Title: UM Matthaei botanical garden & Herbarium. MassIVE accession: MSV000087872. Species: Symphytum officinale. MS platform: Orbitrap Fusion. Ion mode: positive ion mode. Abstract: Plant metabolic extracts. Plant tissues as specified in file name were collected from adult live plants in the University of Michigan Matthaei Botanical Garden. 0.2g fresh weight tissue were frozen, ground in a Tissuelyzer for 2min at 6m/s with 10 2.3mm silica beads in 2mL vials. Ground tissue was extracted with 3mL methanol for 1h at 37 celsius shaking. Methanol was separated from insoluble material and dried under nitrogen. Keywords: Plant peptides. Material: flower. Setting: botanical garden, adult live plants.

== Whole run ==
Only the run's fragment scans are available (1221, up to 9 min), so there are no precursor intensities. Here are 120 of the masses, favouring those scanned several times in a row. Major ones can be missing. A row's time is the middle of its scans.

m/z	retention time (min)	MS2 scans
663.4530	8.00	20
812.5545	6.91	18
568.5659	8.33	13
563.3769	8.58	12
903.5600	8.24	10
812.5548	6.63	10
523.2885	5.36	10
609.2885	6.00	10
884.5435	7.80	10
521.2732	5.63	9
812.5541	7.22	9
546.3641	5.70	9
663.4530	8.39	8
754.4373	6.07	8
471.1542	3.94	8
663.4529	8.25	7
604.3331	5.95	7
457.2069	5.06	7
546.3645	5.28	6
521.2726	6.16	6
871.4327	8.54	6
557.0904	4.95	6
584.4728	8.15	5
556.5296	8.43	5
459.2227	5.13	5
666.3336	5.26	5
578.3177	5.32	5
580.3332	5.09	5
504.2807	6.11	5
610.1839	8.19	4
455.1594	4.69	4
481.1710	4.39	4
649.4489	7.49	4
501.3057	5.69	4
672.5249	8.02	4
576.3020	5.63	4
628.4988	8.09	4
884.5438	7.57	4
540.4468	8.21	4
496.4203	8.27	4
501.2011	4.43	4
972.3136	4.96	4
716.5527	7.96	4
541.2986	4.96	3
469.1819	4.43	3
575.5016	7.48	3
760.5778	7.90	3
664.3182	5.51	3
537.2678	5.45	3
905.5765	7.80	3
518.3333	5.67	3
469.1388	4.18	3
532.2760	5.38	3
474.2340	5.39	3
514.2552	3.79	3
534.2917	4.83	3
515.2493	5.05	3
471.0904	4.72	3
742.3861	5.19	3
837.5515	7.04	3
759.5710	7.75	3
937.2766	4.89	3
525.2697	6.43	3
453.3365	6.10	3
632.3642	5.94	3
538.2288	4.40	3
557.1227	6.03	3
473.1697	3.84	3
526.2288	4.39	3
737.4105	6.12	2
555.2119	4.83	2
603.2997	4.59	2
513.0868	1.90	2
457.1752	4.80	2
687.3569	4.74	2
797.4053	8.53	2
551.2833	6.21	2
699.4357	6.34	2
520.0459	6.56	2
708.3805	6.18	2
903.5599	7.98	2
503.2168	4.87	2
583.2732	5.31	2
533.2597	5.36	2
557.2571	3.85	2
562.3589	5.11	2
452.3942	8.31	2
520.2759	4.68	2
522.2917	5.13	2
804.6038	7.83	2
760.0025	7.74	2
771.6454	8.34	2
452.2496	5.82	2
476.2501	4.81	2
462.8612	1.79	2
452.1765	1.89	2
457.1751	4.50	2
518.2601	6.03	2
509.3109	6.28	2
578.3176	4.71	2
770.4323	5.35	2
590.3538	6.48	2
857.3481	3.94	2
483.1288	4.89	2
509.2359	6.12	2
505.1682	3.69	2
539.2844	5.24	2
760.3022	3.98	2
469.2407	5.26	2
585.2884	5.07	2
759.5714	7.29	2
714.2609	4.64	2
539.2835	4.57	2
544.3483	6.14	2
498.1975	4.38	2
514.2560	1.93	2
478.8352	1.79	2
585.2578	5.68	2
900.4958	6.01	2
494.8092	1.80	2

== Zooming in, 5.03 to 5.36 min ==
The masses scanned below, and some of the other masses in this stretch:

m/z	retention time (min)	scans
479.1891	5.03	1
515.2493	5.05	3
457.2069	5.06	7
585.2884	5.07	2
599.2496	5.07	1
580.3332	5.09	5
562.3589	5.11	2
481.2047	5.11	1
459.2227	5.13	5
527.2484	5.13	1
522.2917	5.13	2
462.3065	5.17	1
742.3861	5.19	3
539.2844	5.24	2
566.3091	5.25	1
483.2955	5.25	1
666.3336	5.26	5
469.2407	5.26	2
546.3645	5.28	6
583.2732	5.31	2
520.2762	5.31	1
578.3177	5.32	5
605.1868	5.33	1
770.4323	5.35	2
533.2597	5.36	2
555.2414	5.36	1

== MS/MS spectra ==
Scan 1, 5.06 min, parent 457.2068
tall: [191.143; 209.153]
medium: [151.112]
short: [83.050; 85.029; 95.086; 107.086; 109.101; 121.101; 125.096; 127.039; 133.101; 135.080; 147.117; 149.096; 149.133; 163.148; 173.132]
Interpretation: Fragments: 209.153 C13H21O2+, 191.143 C13H19O+, 151.112 C10H15O+. Ion formula C22H33O10+; adduct and structure open.

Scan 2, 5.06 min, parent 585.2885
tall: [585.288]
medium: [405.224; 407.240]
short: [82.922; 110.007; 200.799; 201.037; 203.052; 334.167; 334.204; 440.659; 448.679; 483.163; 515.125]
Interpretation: Assigned product ions: 407.240 C21H36NaO6+, 405.224 C21H34NaO6+, 203.052 C6H12NaO6+, 201.037 C6H10NaO6+. Likely formula C27H46O12 ([M+Na]+, ion C27H46NaO12+). Likely class: Prenol lipids.

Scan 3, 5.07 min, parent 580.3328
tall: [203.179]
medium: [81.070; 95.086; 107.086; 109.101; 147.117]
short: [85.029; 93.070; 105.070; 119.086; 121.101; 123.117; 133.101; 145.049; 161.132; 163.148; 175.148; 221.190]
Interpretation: Appears at about the same time as scan 2, and the two masses fit one molecule, C27H46O12, as [M+Na]+ there and [M+NH4]+ here. That would make the ion C27H50NO12+.

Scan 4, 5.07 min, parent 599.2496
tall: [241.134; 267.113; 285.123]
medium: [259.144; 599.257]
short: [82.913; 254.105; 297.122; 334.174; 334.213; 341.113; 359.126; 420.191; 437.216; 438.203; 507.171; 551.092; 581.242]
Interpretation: Likely formula C33H34N4O7 ([M+H]+, ion C33H35N4O7+). Likely class: Tetrapyrroles and derivatives.
Chance of each structure for C33H34N4O7 [M+H]+:
- C=CC1=C(C)C(=O)NC1=Cc1[nH]c(C(=O)c2[nH]c(C=C3NC(=O)C(C)=C3CCC(=O)O)c(CCC(=O)O)c2C)c(C=C)c1C (0.13)
- C=CC1=C(C)C(=Cc2[nH]c(C(=O)c3[nH]c(C=C4NC(=O)C(C)=C4CCC(=O)O)c(CCC(=O)O)c3C)c(C)c2C=C)NC1=O (0.12)
- C=CC1=C(C)C(=Cc2[nH]c(C(=O)c3[nH]c(C=C4NC(=O)C(C)=C4C=C)c(C)c3CCC(=O)O)c(CCC(=O)O)c2C)NC1=O (0.05)
- none of these (0.70)

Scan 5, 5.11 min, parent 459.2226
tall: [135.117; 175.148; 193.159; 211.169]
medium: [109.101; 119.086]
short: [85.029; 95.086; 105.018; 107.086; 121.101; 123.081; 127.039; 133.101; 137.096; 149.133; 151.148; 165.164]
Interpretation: Mass differences fit C12H20O10 to 135.117. Fragments: 211.169 C13H23O2+, 193.159 C13H21O+, 175.148 C13H19+, 135.117 C10H15+. [M+H]+ of C22H34O10; a weak lead is CC1=CC(=O)CC(C)(C)C1CCC(C)OC1OC(COC(=O)CC(=O)O)C(O)C(O)C1O or something close to it. Likely class: Fatty Acyls.

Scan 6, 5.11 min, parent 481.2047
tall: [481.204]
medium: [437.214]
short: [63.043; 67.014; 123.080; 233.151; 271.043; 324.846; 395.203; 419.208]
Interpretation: Comes out with scan 5, and together they fit one molecule, C22H34O10, as [M+H]+ there and [M+Na]+ here. So this ion is probably C22H34NaO10+.
Chance of each structure for C22H34O10 [M+Na]+:
- CC1=CC(=O)CC(C)(C)C1CCC(C)OC1OC(COC(=O)CC(=O)O)C(O)C(O)C1O (0.35)
- none of these (0.65)

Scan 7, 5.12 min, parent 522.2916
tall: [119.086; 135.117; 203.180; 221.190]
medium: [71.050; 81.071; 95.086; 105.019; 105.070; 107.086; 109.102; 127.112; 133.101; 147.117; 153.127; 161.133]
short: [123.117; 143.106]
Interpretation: Likely formula C24H40O11 ([M+NH4]+, ion C24H44NO11+).

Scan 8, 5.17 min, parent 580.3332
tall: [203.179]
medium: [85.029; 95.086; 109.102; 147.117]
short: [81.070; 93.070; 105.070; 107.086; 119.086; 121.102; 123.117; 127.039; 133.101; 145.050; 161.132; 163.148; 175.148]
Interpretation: Appears at about the same time as scan 2, and together they fit one molecule, C27H46O12, as [M+Na]+ there and [M+NH4]+ here. So this ion is probably C27H50NO12+.

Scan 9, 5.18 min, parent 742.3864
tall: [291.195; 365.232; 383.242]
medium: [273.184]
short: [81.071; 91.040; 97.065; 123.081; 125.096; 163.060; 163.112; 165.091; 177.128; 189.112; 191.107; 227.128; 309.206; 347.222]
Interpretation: Likely formula C33H56O17 ([M+NH4]+, ion C33H60NO17+).

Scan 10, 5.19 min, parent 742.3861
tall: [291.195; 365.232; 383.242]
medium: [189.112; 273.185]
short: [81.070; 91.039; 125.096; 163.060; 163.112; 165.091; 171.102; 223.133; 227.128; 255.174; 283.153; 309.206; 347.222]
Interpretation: Likely formula C33H56O17 ([M+NH4]+, ion C33H60NO17+).

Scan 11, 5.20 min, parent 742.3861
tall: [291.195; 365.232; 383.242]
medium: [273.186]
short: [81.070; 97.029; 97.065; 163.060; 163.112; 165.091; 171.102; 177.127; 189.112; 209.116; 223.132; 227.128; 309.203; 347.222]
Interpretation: Fragment formulas: 383.242 C21H35O6+, 365.232 C21H33O5+, 347.222 C21H31O4+, 291.195 C18H27O3+, 273.186 C18H25O2+, 189.112 C9H17O4+. Likely formula C33H56O17 ([M+NH4]+, ion C33H60NO17+).

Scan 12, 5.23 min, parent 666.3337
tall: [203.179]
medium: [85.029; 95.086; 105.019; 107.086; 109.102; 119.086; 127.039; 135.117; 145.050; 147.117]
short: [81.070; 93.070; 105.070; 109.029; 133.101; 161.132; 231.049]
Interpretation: Assigned ions: 203.179 C15H23+, 127.039 C6H7O3+, 109.102 C8H13+. Likely formula C30H48O15 ([M+NH4]+, ion C30H52NO15+).

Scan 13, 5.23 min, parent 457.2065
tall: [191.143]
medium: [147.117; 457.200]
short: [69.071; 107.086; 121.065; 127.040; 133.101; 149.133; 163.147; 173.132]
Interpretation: Peaks explained: 191.143 C13H19O+, 173.132 C13H17+, 147.117 C11H15+. Ion formula C22H33O10+; adduct and structure open.

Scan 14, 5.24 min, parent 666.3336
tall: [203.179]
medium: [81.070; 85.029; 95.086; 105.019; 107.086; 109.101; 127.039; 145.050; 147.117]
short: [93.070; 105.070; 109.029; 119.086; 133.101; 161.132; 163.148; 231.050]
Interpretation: Likely formula C30H48O15 ([M+NH4]+, ion C30H52NO15+).

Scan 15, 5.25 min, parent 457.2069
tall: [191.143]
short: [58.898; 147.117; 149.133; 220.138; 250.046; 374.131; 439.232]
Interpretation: Assigned product ions: 191.143 C13H19O+, 149.133 C11H17+, 147.117 C11H15+. Ion formula C22H33O10+; adduct and structure open.

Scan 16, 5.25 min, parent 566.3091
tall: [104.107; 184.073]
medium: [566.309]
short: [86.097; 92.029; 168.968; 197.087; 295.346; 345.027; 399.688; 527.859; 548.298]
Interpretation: Mass differences fit H2O to 548.298. Assigned product ions: 184.073 C5H15NO4P+, 104.107 C5H14NO+. Ion formula probably C26H49NO10P+.

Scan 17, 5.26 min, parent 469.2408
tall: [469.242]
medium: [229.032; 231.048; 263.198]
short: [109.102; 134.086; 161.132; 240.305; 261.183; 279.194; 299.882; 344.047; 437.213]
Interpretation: Likely formula C22H38O9 ([M+Na]+, ion C22H38NaO9+).

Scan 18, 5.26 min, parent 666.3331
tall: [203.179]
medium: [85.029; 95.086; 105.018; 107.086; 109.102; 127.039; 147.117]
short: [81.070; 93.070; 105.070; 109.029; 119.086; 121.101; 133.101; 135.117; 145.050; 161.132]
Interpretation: Fragments: 203.179 C15H23+, 147.117 C11H15+. Likely formula C30H48O15 ([M+NH4]+, ion C30H52NO15+).

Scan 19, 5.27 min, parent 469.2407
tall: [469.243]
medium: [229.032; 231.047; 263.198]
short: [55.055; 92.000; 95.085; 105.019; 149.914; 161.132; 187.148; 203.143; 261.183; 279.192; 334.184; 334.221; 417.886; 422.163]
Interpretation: Assigned ions: 263.198 C15H28NaO2+, 231.047 C7H12NaO7+, 229.032 C7H10NaO7+. Likely formula C22H38O9 ([M+Na]+, ion C22H38NaO9+).

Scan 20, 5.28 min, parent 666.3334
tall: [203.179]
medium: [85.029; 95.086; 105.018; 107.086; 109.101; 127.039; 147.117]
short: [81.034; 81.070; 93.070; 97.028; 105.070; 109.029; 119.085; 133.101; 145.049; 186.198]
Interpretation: Likely formula C30H48O15 ([M+NH4]+, ion C30H52NO15+).

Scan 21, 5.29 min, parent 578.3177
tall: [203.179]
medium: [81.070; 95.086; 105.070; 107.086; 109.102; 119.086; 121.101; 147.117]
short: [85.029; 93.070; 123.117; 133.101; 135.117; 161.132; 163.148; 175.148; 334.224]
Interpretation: Likely formula C27H44O12 ([M+NH4]+, ion C27H48NO12+).

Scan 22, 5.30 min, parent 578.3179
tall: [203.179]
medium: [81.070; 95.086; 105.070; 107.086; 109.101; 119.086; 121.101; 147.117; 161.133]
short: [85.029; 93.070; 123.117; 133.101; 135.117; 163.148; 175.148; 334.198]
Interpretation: Peaks explained: 203.179 C15H23+, 147.117 C11H15+, 109.101 C8H13+, 107.086 C8H11+, 95.086 C7H11+, 81.070 C6H9+. Likely formula C27H44O12 ([M+NH4]+, ion C27H48NO12+).

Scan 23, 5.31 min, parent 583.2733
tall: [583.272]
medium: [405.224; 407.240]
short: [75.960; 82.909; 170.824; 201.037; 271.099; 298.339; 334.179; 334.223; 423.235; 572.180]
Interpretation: Appears at about the same time as scan 21, and together they fit one molecule, C27H44O12, as [M+NH4]+ there and [M+Na]+ here. The ion is then C27H44NaO12+.

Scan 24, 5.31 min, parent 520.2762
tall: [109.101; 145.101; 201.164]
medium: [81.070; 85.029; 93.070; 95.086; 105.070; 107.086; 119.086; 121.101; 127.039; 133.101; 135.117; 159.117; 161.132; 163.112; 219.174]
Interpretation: Likely formula C24H38O11 ([M+NH4]+, ion C24H42NO11+).

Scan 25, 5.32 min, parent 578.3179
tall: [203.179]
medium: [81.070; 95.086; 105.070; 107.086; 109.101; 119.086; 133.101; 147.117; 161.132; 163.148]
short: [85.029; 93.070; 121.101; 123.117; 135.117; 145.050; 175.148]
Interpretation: Likely formula C27H44O12 ([M+NH4]+, ion C27H48NO12+).

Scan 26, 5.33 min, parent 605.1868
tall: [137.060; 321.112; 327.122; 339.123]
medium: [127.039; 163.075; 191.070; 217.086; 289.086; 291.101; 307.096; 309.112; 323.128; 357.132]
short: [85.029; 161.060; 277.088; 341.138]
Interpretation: Likely formula C29H32O14 ([M+H]+, ion C29H33O14+).

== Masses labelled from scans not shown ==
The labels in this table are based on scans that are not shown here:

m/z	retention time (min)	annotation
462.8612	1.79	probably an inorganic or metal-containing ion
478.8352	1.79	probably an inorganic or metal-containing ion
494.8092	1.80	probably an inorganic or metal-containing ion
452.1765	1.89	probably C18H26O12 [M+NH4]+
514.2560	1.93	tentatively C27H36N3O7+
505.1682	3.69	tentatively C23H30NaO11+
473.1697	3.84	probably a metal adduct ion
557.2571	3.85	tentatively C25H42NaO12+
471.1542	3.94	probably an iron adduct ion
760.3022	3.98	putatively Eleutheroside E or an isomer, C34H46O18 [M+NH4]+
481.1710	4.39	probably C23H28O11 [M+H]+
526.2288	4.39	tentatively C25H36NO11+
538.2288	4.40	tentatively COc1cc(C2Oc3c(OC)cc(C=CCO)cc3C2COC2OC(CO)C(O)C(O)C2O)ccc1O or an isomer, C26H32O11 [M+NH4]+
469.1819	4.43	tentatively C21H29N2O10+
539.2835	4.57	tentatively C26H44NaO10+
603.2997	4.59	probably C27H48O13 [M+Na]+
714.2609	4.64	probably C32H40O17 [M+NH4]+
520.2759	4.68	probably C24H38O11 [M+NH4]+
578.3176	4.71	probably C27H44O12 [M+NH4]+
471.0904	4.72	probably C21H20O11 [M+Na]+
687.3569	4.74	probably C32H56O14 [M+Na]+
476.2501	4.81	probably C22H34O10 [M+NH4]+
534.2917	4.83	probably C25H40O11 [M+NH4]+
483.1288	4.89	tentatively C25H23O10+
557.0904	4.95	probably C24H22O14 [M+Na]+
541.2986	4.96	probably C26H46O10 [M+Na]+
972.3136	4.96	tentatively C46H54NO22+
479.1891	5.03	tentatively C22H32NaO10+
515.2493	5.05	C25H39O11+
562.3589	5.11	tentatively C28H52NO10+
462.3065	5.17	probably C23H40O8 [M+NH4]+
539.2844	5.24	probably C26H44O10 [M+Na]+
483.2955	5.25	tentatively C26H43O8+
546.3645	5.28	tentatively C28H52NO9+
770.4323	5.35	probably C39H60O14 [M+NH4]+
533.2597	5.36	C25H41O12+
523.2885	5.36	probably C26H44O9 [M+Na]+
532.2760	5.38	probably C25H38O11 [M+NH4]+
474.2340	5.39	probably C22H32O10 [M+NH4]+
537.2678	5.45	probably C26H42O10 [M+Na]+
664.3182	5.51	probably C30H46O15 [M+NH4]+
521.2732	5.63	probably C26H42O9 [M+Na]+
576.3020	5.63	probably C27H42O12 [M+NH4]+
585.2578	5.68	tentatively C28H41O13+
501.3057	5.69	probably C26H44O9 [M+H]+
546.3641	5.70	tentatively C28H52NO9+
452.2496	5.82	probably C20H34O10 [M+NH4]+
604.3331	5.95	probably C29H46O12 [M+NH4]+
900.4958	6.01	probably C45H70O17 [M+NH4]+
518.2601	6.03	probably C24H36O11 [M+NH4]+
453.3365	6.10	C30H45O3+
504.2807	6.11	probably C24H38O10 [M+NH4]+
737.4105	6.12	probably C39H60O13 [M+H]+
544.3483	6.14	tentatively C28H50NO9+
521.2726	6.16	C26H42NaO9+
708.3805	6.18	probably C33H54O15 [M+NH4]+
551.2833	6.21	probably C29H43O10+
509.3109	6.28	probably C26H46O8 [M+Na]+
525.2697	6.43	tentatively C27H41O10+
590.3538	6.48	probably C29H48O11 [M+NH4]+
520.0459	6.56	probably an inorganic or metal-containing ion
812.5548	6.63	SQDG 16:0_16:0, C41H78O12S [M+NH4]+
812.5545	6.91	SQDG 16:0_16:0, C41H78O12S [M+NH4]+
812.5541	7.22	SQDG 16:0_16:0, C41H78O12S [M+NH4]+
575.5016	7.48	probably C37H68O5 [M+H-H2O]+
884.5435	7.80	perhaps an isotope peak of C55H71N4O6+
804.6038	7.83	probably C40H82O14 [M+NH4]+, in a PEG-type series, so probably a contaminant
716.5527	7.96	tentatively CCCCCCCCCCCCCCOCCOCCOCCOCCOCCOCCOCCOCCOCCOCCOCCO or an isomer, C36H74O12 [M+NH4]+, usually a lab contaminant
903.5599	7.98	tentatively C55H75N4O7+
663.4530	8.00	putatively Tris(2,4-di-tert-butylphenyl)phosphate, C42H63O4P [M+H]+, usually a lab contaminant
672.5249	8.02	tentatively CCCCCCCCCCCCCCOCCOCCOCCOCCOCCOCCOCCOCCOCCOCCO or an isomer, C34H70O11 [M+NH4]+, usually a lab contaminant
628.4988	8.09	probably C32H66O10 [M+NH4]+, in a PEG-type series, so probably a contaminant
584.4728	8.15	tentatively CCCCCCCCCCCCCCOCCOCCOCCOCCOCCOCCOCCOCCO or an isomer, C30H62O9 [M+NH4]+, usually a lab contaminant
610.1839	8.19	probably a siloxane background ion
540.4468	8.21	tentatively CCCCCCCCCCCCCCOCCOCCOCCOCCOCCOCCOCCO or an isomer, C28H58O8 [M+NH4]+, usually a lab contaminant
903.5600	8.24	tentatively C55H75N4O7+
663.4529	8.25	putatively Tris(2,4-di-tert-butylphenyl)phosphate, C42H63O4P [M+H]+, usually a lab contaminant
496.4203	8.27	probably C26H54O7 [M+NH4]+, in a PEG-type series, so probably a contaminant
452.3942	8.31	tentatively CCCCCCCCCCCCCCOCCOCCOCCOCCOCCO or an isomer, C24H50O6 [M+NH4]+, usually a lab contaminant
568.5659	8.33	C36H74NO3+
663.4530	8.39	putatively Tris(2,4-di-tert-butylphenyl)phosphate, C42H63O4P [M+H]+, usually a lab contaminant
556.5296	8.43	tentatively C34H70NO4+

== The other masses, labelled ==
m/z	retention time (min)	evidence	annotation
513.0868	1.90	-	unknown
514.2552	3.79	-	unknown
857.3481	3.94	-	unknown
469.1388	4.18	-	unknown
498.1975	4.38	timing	probably [M+NH4]+ of the molecule that gives 481.1710 (C23H28O11)
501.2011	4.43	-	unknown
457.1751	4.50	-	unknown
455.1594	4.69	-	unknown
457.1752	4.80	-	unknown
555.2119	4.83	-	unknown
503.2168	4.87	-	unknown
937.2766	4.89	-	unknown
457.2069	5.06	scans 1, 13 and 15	C22H33O10+
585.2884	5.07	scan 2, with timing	probably [M+Na]+ of the molecule that gives 580.3332 (C27H46O12)
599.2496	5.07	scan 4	probably C33H34N4O7 [M+H]+
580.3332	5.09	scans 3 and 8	probably C27H46O12 [M+NH4]+
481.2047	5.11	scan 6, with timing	probably [M+Na]+ of the molecule that gives 459.2227 (C22H34O10)
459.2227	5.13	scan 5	tentatively CC1=CC(=O)CC(C)(C)C1CCC(C)OC1OC(COC(=O)CC(=O)O)C(O)C(O)C1O or an isomer, C22H34O10 [M+H]+
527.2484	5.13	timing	probably [M+Na]+ of the molecule that gives 522.2917 (C24H40O11)
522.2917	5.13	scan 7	probably C24H40O11 [M+NH4]+
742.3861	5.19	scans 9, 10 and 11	probably C33H56O17 [M+NH4]+
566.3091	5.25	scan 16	tentatively C26H49NO10P+
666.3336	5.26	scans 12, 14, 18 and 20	probably C30H48O15 [M+NH4]+
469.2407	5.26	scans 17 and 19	probably C22H38O9 [M+Na]+
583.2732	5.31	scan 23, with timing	probably [M+Na]+ of the molecule that gives 578.3177 (C27H44O12)
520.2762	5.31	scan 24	probably C24H38O11 [M+NH4]+
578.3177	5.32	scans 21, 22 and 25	probably C27H44O12 [M+NH4]+
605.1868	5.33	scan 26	probably C29H32O14 [M+H]+
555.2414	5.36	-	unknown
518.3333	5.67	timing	probably [M+NH4]+ of the molecule that gives 501.3057 (C26H44O9)
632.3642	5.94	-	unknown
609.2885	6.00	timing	probably [M+Na]+ of the molecule that gives 604.3331 (C29H46O12)
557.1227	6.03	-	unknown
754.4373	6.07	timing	probably [M+NH4]+ of the molecule that gives 737.4105 (C39H60O13)
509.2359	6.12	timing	probably [M+Na]+ of the molecule that gives 504.2807 (C24H38O10)
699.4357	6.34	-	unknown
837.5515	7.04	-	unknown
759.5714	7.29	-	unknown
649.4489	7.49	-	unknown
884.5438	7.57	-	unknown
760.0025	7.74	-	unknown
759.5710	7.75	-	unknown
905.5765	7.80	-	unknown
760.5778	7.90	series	probably a PEG-type polymer or detergent, one of a series with steps of C2H4O
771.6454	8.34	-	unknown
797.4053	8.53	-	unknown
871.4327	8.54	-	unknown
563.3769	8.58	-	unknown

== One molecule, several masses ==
- At 4.39 min, 2 masses probably come from one molecule, C23H28O11: 481.1710 [M+H]+ and 498.1975 [M+NH4]+.
- At 5.09 min, 2 masses probably come from one molecule, C27H46O12: 580.3332 [M+NH4]+ and 585.2884 [M+Na]+.
- At 5.13 min, 2 masses probably come from one molecule, tentatively CC1=CC(=O)CC(C)(C)C1CCC(C)OC1OC(COC(=O)CC(=O)O)C(O)C(O)C1O or an isomer (C22H34O10): 459.2227 [M+H]+ and 481.2047 [M+Na]+.
- At 5.13 min, 2 masses probably come from one molecule, C24H40O11: 522.2917 [M+NH4]+ and 527.2484 [M+Na]+.
- At 5.32 min, 2 masses probably come from one molecule, C27H44O12: 578.3177 [M+NH4]+ and 583.2732 [M+Na]+.
- At 5.69 min, 2 masses probably come from one molecule, C26H44O9: 501.3057 [M+H]+ and 518.3333 [M+NH4]+.
- At 5.95 min, 2 masses probably come from one molecule, C29H46O12: 604.3331 [M+NH4]+ and 609.2885 [M+Na]+.
- At 6.11 min, 2 masses probably come from one molecule, C24H38O10: 504.2807 [M+NH4]+ and 509.2359 [M+Na]+.
- At 6.12 min, 2 masses probably come from one molecule, C39H60O13: 737.4105 [M+H]+ and 754.4373 [M+NH4]+.